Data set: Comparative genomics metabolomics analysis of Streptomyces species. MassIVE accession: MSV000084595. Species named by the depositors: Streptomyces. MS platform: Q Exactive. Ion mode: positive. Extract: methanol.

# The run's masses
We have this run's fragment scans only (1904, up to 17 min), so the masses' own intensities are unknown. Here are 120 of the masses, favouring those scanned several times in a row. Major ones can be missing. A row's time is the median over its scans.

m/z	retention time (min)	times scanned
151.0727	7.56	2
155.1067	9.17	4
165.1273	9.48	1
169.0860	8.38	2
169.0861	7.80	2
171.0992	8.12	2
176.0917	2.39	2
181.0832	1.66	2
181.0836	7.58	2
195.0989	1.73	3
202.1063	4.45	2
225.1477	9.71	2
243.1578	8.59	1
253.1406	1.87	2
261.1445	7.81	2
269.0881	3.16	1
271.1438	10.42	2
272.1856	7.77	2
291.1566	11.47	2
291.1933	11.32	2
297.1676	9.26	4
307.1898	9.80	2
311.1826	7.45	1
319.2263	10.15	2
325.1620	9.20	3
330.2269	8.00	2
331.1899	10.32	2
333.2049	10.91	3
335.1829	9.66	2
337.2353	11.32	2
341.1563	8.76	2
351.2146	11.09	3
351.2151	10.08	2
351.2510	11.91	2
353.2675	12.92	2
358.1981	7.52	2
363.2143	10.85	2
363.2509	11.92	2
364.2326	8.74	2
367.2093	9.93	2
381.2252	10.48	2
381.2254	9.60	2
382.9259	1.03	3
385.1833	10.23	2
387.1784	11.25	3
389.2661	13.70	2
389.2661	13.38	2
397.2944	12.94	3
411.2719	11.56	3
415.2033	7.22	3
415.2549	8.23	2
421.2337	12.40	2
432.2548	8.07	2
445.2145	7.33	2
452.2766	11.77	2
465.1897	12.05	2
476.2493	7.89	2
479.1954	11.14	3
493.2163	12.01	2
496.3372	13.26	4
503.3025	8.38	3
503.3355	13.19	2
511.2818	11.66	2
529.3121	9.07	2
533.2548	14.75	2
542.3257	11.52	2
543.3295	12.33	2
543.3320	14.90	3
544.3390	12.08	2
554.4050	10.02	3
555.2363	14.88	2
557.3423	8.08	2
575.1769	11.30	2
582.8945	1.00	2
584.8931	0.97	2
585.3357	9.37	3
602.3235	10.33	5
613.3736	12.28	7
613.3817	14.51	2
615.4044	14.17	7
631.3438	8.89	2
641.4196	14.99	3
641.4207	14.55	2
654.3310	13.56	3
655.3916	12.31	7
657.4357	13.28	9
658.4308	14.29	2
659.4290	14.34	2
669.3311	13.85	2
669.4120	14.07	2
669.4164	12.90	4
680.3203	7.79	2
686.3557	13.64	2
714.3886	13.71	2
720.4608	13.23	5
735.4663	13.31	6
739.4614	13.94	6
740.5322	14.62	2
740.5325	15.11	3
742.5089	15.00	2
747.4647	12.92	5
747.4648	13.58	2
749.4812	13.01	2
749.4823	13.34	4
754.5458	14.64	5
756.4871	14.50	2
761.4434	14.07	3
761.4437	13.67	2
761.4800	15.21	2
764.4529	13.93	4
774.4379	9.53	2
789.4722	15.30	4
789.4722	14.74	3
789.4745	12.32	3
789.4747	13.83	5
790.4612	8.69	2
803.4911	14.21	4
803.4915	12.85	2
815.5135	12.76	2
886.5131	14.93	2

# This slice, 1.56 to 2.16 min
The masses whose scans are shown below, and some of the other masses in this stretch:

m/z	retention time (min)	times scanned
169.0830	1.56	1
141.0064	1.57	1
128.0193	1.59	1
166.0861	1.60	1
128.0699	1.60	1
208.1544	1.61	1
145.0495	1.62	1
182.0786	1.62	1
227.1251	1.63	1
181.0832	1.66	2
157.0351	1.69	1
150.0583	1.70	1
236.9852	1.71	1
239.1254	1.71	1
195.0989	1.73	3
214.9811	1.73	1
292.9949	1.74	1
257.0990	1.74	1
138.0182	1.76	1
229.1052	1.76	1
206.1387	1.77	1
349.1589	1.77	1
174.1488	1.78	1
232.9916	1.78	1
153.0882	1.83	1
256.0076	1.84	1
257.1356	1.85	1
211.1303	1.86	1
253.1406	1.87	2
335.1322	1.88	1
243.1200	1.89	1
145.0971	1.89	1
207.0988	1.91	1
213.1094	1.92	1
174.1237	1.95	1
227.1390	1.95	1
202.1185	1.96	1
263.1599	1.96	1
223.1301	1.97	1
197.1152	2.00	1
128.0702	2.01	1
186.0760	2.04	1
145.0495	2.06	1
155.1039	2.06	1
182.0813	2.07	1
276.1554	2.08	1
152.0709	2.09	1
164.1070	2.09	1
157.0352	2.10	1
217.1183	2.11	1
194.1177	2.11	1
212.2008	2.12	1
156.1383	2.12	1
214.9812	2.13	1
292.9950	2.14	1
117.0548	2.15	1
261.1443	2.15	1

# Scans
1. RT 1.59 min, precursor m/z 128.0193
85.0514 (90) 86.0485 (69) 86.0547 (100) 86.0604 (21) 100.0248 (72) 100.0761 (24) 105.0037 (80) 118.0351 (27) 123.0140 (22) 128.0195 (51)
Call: Neutral losses: CO to 100.0248.

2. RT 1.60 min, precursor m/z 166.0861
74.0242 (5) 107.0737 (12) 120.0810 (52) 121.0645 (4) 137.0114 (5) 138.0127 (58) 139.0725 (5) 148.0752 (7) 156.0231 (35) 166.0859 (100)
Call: C9H12NO2+; most likely C9H11NO2 as [M+H]+. No structure assigned.

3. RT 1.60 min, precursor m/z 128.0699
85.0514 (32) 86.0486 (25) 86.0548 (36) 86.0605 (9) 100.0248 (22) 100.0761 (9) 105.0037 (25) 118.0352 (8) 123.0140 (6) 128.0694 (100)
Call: Neutral losses: CO to 100.0761, C2H2O to 86.0605. Fragments with one fitting formula: 100.0761 C5H10NO+, 86.0605 C4H8NO+.

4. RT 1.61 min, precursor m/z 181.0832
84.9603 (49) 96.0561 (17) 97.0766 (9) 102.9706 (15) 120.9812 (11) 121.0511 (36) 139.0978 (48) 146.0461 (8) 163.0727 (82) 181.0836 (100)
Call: Tentative composition C6H9N6O+.
Fragment ions:
96.0561 C4H6N3+ loss of C2H3N3O
121.0511 C5H5N4+ loss of CH4N2O
146.0461 C6H4N5+ loss of H2O + NH3
163.0727 C6H7N6+ loss of H2O
181.0836 C6H9N6O+ (precursor)
Structure candidates for C6H8N6O [M+H]+, most likely first:
0.34 (2,6-diamino-7H-purin-8-yl)methanol, Nc1nc(N)c2[nH]c(CO)nc2n1
0.66 other

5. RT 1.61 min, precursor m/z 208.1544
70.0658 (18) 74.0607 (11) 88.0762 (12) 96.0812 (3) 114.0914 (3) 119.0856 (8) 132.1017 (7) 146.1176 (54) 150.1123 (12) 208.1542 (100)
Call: Ion formula C9H22NO4+; adduct and structure open.
Fragment ions:
70.0658 C4H8N+
74.0607 C3H8NO+
88.0762 C4H10NO+
96.0812 C6H10N+
114.0914 C6H12NO+
119.0856 C9H11+
132.1017 C6H14NO2+ loss of C3H8O2
146.1176 C7H16NO2+ loss of C2H6O2
150.1123 C6H16NO3+ loss of C3H6O
208.1542 C9H22NO4+ (precursor)
Structure candidates for C9H22NO4 [M]+, most likely first:
0.19 tris(2-hydroxyethyl)-(2-hydroxypropyl)azanium, CC(O)C[N+](CCO)(CCO)CCO
0.81 other

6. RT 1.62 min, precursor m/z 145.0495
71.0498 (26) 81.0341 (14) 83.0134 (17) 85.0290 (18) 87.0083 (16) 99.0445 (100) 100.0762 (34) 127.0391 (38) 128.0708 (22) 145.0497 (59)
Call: Ion formula C6H9O4+; adduct and structure open.
Fragment ions:
71.0498 C4H7O+ loss of C2H2O3
81.0341 C5H5O+ loss of CH2O2 + H2O
83.0134 C4H3O2+ loss of C2H6O2
85.0290 C4H5O2+ loss of C2H4O2
87.0083 C3H3O3+ loss of C3H6O
99.0445 C5H7O2+ loss of CH2O2
127.0391 C6H7O3+ loss of H2O
145.0497 C6H9O4+ (precursor)

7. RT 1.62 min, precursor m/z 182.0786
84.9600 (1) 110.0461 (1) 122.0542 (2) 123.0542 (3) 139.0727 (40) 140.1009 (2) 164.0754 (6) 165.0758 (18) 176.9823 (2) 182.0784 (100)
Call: C7H13NNaO3+; most likely C7H13NO3 as [M+Na]+. No structure assigned. Another ion of the same compound would help confirm this.
Fragment ions:
139.0727 C6H12NaO2+ loss of HNCO
182.0784 C7H13NNaO3+ (precursor)

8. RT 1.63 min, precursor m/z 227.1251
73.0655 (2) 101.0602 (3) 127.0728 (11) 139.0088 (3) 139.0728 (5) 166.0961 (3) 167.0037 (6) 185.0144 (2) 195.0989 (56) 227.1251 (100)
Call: Neutral losses: CH4O to 195.0989.

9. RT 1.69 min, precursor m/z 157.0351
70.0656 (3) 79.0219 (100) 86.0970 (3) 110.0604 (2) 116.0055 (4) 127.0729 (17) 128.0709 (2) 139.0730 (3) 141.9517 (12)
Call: Ion formula C4H13O2S2+; adduct and structure open. A better scan would help confirm this.
Fragment ions:
79.0219 C2H7OS+ loss of C2H6OS

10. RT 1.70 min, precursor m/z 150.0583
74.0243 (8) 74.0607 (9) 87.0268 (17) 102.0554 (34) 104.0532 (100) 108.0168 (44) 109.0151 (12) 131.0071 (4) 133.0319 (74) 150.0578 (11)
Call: [M+H]+ of C5H11NO2S, probably Methionine, CSCCC(N)C(=O)O. Likely class: Carboxylic acids and derivatives.
Fragment ions:
74.0243 C2H4NO2+ loss of C3H8S
74.0607 C3H8NO+ loss of C2H4OS
87.0268 C4H7S+ loss of CH5NO2
102.0554 C4H8NO2+ loss of CH4S
104.0532 C4H10NS+ loss of CH2O2
133.0319 C5H9O2S+ loss of NH3
150.0578 C5H12NO2S+ (precursor)
Structure candidates for C5H11NO2S [M+H]+, most likely first:
0.73 Methionine, CSCCC(N)C(=O)O
0.27 other

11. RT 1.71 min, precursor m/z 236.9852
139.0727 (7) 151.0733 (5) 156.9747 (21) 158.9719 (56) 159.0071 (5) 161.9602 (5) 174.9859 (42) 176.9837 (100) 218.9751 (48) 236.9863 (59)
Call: Likely inorganic or metal-containing ion.

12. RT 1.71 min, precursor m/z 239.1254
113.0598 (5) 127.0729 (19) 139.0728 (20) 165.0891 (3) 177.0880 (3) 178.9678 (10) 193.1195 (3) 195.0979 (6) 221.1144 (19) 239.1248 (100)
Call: Tentative composition C9H15N6O2+.
Fragment ions:
165.0891 C6H9N6+ loss of C3H6O2
177.0880 C7H9N6+ loss of C2H6O2
193.1195 C8H13N6+ loss of CH2O2
221.1144 C9H13N6O+ loss of H2O
239.1248 C9H15N6O2+ (precursor)

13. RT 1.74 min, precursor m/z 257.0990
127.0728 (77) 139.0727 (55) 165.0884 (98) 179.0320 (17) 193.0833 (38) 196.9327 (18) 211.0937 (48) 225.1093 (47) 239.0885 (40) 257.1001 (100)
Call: Neutral losses: H2O to 239.0885, CH2O2 to 211.0937, CH2O2 + H2O to 193.0833.

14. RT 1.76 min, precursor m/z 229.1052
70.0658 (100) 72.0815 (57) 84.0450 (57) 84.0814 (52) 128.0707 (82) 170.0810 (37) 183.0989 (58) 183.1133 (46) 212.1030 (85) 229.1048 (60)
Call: Fragments with one fitting formula: 84.0814 C5H10N+, 84.0450 C4H6NO+, 72.0815 C4H10N+, 70.0658 C4H8N+. Commonly read as 84.0814 (lysine or pipecolate immonium), 84.0450 (glutamate or glutamine fragment), 70.0658 (proline immonium), though other structures fit.

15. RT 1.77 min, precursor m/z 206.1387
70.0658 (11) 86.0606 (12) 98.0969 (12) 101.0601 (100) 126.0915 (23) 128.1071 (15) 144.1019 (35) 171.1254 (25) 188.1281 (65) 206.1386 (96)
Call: C9H20NO4+; most likely C9H19NO4 as [M+H]+. No structure assigned.
Fragment ions:
70.0658 C4H8N+
86.0606 C4H8NO+
98.0969 C6H12N+
101.0601 C5H9O2+
126.0915 C7H12NO+
128.1071 C7H14NO+ loss of C2H6O3
144.1019 C7H14NO2+ loss of C2H6O2
188.1281 C9H18NO3+ loss of H2O
206.1386 C9H20NO4+ (precursor)

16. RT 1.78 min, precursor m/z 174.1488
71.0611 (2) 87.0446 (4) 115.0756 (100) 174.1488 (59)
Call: Ion formula C9H20NO2+; adduct and structure open.
Fragment ions:
87.0446 C4H7O2+ loss of C5H13N
115.0756 C6H11O2+ loss of C3H9N
174.1488 C9H20NO2+ (precursor)
Structure candidates for C9H20NO2 [M]+, most likely first:
0.17 [(2R)-2-hydroxy-4-oxohexyl]-trimethylazanium, CCC(=O)CC(O)C[N+](C)(C)C
0.05 Butyrylcholine, CCCC(=O)OCC[N+](C)(C)C
0.78 other

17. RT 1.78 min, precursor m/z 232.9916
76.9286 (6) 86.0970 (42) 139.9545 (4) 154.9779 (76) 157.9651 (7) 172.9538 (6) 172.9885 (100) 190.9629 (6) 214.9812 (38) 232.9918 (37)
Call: Likely inorganic or metal-containing ion.

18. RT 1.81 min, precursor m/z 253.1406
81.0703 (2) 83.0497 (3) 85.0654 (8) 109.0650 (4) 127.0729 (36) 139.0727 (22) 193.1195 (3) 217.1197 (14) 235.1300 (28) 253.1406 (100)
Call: Tentative composition C10H17N6O2+.
Fragment ions:
81.0703 C6H9+
83.0497 C5H7O+
85.0654 C5H9O+
193.1195 C8H13N6+ loss of C2H4O2
217.1197 C10H13N6+ loss of 2 H2O
235.1300 C10H15N6O+ loss of H2O
253.1406 C10H17N6O2+ (precursor)

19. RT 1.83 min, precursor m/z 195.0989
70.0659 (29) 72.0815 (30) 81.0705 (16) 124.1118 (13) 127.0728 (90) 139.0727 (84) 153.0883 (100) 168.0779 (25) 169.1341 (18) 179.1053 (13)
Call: Neutral losses: C2H2O to 153.0883. Fragments with one fitting formula: 81.0705 C6H9+.

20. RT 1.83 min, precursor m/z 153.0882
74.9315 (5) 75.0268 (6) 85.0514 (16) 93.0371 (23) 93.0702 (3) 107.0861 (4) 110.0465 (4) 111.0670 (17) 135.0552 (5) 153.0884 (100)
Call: Ion formula C5H9N6+; adduct and structure open.

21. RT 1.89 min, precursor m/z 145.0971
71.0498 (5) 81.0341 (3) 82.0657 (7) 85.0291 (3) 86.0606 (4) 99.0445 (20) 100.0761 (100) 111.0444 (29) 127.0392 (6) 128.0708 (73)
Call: Ion formula C6H13N2O2+; adduct and structure open. Likely class: Fatty Acyls.
Fragment ions:
71.0498 C4H7O+ loss of C2H6N2O
82.0657 C5H8N+ loss of CH5NO2
99.0445 C5H7O2+ loss of CH6N2
100.0761 C5H10NO+ loss of CH3NO
128.0708 C6H10NO2+ loss of NH3

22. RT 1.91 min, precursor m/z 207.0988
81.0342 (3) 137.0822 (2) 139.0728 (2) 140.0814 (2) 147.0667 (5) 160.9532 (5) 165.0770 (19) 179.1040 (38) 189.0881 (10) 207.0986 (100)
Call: C8H11N6O+; most likely C8H10N6O as [M+H]+. No structure assigned.
Fragment ions:
137.0822 C6H9N4+ loss of C2H2N2O
140.0814 C6H10N3O+ loss of C2HN3
147.0667 C7H7N4+ loss of CH4N2O
165.0770 C7H9N4O+ loss of CH2N2
179.1040 C7H11N6+ loss of CO
189.0881 C8H9N6+ loss of H2O
207.0986 C8H11N6O+ (precursor)

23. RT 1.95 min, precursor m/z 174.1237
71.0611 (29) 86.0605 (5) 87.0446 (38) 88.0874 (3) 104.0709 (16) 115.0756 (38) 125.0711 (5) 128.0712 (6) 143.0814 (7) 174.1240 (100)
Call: C7H16N3O2+; most likely C7H15N3O2 as [M+H]+. No structure assigned. Likely class: Carboxylic acids and derivatives.
Fragment ions:
71.0611 C3H7N2+
86.0605 C4H8NO+ loss of C3H8N2O
87.0446 C4H7O2+ loss of C3H9N3
88.0874 C3H10N3+ loss of C4H6O2
104.0709 C4H10NO2+ loss of C3H6N2
115.0756 C6H11O2+ loss of CH5N3
125.0711 C6H9N2O+
128.0712 C6H10NO2+ loss of CH6N2
143.0814 C6H11N2O2+ loss of CH5N
174.1240 C7H16N3O2+ (precursor)
Structure candidates for C7H15N3O2 [M+H]+, most likely first:
0.16 CN=C(NC)NCCCC(=O)O (in silico)
0.84 other

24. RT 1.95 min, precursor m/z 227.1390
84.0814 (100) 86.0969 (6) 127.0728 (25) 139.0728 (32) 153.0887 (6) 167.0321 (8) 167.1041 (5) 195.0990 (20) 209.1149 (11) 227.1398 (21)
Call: C11H19N2O3+; most likely C11H18N2O3 as [M+H]+. No structure assigned. Likely class: Carboxylic acids and derivatives.
Fragment ions:
84.0814 C5H10N+
86.0969 C5H12N+
227.1398 C11H19N2O3+ (precursor)
Structure candidates for C11H18N2O3 [M+H]+, most likely first:
0.17 CN1CCCC1C(=O)N1CCCC1C(=O)O (in silico)
0.03 CN1CCCC1C(=O)C1(C(=O)O)CCCN1
0.80 other

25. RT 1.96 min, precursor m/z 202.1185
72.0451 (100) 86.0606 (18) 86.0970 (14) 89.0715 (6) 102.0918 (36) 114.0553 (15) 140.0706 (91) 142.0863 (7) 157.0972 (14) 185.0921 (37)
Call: Tentative composition C8H16N3O3+.
Fragment ions:
72.0451 C3H6NO+
86.0606 C4H8NO+
86.0970 C5H12N+
89.0715 C3H9N2O+
102.0918 C5H12NO+
114.0553 C5H8NO2+ loss of C3H8N2O
140.0706 C7H10NO2+ loss of CH6N2O
142.0863 C7H12NO2+ loss of CH4N2O
157.0972 C7H13N2O2+ loss of CH3NO
185.0921 C8H13N2O3+ loss of NH3

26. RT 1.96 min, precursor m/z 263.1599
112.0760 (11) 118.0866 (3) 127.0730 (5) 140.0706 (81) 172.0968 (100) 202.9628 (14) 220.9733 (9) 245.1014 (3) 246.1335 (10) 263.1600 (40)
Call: C11H23N2O5+; most likely C11H22N2O5 as [M+H]+. No structure assigned.
Fragment ions:
112.0760 C6H10NO+
140.0706 C7H10NO2+
172.0968 C8H14NO3+ loss of C3H9NO2
246.1335 C11H20NO5+ loss of NH3
263.1600 C11H23N2O5+ (precursor)

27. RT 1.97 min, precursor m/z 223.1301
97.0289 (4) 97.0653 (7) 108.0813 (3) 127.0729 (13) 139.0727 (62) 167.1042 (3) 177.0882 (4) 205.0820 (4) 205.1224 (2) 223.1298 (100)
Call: C9H15N6O+; most likely C9H14N6O as [M+H]+. No structure assigned.
Fragment ions:
167.1042 C6H11N6+ loss of C3H4O
177.0882 C7H9N6+ loss of C2H6O
223.1298 C9H15N6O+ (precursor)

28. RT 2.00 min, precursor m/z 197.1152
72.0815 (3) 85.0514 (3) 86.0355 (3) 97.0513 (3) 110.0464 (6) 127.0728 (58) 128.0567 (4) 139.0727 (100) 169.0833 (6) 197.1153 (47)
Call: C7H13N6O+; most likely C7H12N6O as [M+H]+. No structure assigned.
Structure candidates for C7H12N6O [M+H]+, most likely first:
0.19 CC(=O)CCNc1nc(N)nc(N)n1 (in silico)
0.14 2-N-(prop-2-enoxymethyl)-1,3,5-triazine-2,4,6-triamine, C=CCOCNc1nc(N)nc(N)n1
0.67 other

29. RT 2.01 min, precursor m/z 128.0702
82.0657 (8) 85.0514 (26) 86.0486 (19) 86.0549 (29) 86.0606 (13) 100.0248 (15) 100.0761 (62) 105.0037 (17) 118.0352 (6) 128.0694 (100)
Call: Neutral losses: CO to 100.0761, C2H2O to 86.0606, CH2O2 to 82.0657. Fragments with one fitting formula: 100.0761 C5H10NO+, 86.0606 C4H8NO+, 82.0657 C5H8N+.

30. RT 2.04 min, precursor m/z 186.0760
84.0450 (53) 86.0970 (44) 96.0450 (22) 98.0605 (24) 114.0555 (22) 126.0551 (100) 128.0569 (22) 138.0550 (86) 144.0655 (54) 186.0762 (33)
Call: Ion formula C8H12NO4+; adduct and structure open.
Fragment ions:
84.0450 C4H6NO+
86.0970 C5H12N+ loss of C3O4
96.0450 C5H6NO+ loss of C3H6O3
98.0605 C5H8NO+ loss of C3H4O3
114.0555 C5H8NO2+ loss of C3H4O2
126.0551 C6H8NO2+ loss of C2H4O2
138.0550 C7H8NO2+ loss of CH4O2
144.0655 C6H10NO3+ loss of C2H2O
186.0762 C8H12NO4+ (precursor)

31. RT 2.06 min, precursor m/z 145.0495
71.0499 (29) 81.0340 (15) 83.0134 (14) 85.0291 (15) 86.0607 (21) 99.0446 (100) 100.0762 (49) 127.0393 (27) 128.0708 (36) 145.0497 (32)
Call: Ion formula C6H9O4+; adduct and structure open.
Fragment ions:
71.0499 C4H7O+ loss of C2H2O3
81.0340 C5H5O+ loss of CH2O2 + H2O
83.0134 C4H3O2+ loss of C2H6O2
85.0291 C4H5O2+ loss of C2H4O2
99.0446 C5H7O2+ loss of CH2O2
127.0393 C6H7O3+ loss of H2O
145.0497 C6H9O4+ (precursor)

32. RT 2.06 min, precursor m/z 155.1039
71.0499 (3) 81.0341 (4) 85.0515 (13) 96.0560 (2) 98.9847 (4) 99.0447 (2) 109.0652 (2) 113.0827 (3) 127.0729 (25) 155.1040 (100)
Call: Tentatively 2-N-ethyl-1,3,5-triazine-2,4,6-triamine, CCNc1nc(N)nc(N)n1 (C5H10N6, [M+H]+).
Fragment ions:
96.0560 C4H6N3+ loss of CH5N3
113.0827 C4H9N4+ loss of CH2N2
155.1040 C5H11N6+ (precursor)
Structure candidates for C5H10N6 [M+H]+, most likely first:
0.59 2-N-ethyl-1,3,5-triazine-2,4,6-triamine, CCNc1nc(N)nc(N)n1
0.41 other

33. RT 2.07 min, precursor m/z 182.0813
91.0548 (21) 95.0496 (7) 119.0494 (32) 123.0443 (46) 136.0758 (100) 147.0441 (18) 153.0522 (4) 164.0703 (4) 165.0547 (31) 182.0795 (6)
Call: Ion formula C9H12NO3+; adduct and structure open. Likely class: Carboxylic acids and derivatives.
Fragment ions:
91.0548 C7H7+ loss of C2H5NO3
95.0496 C6H7O+ loss of C3H5NO2
119.0494 C8H7O+ loss of CH5NO2
123.0443 C7H7O2+ loss of C2H5NO
136.0758 C8H10NO+ loss of CH2O2
147.0441 C9H7O2+ loss of H2O + NH3
164.0703 C9H10NO2+ loss of H2O
165.0547 C9H9O3+ loss of NH3
182.0795 C9H12NO3+ (precursor)

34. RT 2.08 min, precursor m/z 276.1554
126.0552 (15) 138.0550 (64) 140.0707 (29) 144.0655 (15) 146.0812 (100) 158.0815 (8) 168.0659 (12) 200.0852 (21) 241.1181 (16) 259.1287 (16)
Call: Tentative composition C11H22N3O5+.
Fragment ions:
126.0552 C6H8NO2+
138.0550 C7H8NO2+
140.0707 C7H10NO2+
144.0655 C6H10NO3+
146.0812 C6H12NO3+
158.0815 C7H12NO3+
168.0659 C8H10NO3+
241.1181 C11H17N2O4+ loss of H2O + NH3
259.1287 C11H19N2O5+ loss of NH3

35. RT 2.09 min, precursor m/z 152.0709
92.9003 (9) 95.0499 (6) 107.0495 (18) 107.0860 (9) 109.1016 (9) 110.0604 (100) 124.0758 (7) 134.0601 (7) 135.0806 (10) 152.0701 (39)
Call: Tentative composition C8H10NO2+. A better scan would help confirm this.
Fragment ions:
95.0499 C6H7O+ loss of C2H3NO
107.0495 C7H7O+ loss of CH3NO
110.0604 C6H8NO+ loss of C2H2O
124.0758 C7H10NO+ loss of CO
134.0601 C8H8NO+ loss of H2O
152.0701 C8H10NO2+ (precursor)

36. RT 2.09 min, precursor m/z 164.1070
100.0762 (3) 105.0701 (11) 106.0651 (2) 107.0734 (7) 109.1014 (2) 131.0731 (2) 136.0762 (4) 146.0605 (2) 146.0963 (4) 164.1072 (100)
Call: C10H14NO+; most likely C10H13NO as [M+H]+. No structure assigned. Likely class: Benzene and substituted derivatives.
Fragment ions:
100.0762 C5H10NO+ loss of C5H4
105.0701 C8H9+ loss of C2H5NO
106.0651 C7H8N+ loss of C3H6O
107.0734 C7H9N+•
109.1014 C8H13+ loss of C2HNO
131.0731 C9H9N+•
136.0762 C8H10NO+ loss of C2H4
146.0963 C10H12N+ loss of H2O
164.1072 C10H14NO+ (precursor)

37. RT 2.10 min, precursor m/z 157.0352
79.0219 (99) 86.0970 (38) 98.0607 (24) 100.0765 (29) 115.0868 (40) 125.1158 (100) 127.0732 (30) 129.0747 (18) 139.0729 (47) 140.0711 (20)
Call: The ion at 79.0219 would be the monomer if this is a proton-bound dimer.

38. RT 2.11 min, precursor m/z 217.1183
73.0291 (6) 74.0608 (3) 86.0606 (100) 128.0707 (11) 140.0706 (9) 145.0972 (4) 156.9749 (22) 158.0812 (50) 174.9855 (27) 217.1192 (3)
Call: Ion formula C9H17N2O4+; adduct and structure open. Likely class: Carboxylic acids and derivatives.
Fragment ions:
73.0291 C3H5O2+
86.0606 C4H8NO+
128.0707 C6H10NO2+ loss of C3H7NO2
140.0706 C7H10NO2+ loss of C2H7NO2
158.0812 C7H12NO3+ loss of C2H5NO
217.1192 C9H17N2O4+ (precursor)

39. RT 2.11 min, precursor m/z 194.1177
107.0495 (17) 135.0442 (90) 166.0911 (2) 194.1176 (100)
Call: Ion formula C11H16NO2+; adduct and structure open.
Fragment ions:
107.0495 C7H7O+ loss of C4H9NO
135.0442 C8H7O2+ loss of C3H9N
194.1176 C11H16NO2+ (precursor)

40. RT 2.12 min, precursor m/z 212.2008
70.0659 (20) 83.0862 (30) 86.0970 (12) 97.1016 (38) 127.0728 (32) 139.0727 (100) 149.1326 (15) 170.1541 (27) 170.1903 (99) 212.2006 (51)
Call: C13H26NO+; most likely C13H25NO as [M+H]+. No structure assigned.
Fragment ions:
70.0659 C4H8N+
83.0862 C6H11+
86.0970 C5H12N+
97.1016 C7H13+
149.1326 C11H17+
170.1541 C10H20NO+ loss of C3H6
170.1903 C11H24N+ loss of C2H2O
212.2006 C13H26NO+ (precursor)
Structure candidates for C13H25NO [M+H]+, most likely first:
0.15 N-undec-10-enylacetamide, C=CCCCCCCCCCNC(C)=O
0.85 other

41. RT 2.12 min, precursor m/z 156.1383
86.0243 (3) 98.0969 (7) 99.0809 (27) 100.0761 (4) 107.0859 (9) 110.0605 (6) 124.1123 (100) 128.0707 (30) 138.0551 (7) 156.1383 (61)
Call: C9H18NO+; most likely C9H17NO as [M+H]+. No structure assigned.
Fragment ions:
98.0969 C6H12N+ loss of C3H6O
99.0809 C6H11O+ loss of C3H7N
100.0761 C5H10NO+ loss of C4H8
107.0859 C8H11+
124.1123 C8H14N+ loss of CH4O
156.1383 C9H18NO+ (precursor)

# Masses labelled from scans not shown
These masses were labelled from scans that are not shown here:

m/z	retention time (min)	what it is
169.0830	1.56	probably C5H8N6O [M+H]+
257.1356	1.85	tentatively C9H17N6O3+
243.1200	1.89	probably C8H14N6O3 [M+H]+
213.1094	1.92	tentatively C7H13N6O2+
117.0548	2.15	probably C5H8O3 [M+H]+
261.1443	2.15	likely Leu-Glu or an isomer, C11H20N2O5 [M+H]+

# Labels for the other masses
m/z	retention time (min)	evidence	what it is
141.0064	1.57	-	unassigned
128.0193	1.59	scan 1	unassigned
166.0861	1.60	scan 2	probably C9H11NO2 [M+H]+
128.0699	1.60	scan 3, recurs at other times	unassigned (perhaps background, or a peak's tail)
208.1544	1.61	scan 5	C9H22NO4+
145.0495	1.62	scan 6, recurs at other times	C6H9O4+ (perhaps background, or a peak's tail)
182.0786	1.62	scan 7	probably C7H13NO3 [M+Na]+
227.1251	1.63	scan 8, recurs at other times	unassigned (perhaps background, or a peak's tail)
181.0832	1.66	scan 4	tentatively C6H9N6O+
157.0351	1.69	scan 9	probably C4H13O2S2+
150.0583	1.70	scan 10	likely Methionine, C5H11NO2S [M+H]+
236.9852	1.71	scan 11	probably an inorganic or metal-containing ion
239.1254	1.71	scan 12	tentatively C9H15N6O2+
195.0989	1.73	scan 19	unassigned
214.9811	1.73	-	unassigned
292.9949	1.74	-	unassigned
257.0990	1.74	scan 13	unassigned
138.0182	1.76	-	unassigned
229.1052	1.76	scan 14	unassigned
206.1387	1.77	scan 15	probably C9H19NO4 [M+H]+
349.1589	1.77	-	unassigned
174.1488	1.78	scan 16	C9H20NO2+
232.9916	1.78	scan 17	probably an inorganic or metal-containing ion
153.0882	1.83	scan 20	probably C5H9N6+
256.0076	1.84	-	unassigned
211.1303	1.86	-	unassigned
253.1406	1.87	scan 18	tentatively C10H17N6O2+
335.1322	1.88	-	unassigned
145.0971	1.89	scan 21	C6H13N2O2+
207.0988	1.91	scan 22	probably C8H10N6O [M+H]+
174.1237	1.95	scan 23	probably C7H15N3O2 [M+H]+
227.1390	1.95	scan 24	probably C11H18N2O3 [M+H]+
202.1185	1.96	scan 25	tentatively C8H16N3O3+
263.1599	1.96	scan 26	probably C11H22N2O5 [M+H]+
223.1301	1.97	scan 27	probably C9H14N6O [M+H]+
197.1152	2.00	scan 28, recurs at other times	probably C7H12N6O [M+H]+ (perhaps background, or a peak's tail)
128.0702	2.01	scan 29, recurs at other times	unassigned (perhaps background, or a peak's tail)
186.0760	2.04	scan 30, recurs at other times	C8H12NO4+ (perhaps background, or a peak's tail)
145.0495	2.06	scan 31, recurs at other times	C6H9O4+ (perhaps background, or a peak's tail)
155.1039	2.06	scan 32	tentatively 2-N-ethyl-1,3,5-triazine-2,4,6-triamine, C5H10N6 [M+H]+
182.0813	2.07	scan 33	C9H12NO3+
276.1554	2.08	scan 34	tentatively C11H22N3O5+
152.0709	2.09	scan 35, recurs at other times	tentatively C8H10NO2+ (perhaps background, or a peak's tail)
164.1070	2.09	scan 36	probably C10H13NO [M+H]+
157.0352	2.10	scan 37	unassigned
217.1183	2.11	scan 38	C9H17N2O4+
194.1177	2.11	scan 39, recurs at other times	C11H16NO2+ (perhaps background, or a peak's tail)
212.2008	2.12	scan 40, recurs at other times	probably C13H25NO [M+H]+ (perhaps background, or a peak's tail)
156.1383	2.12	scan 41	probably C9H17NO [M+H]+
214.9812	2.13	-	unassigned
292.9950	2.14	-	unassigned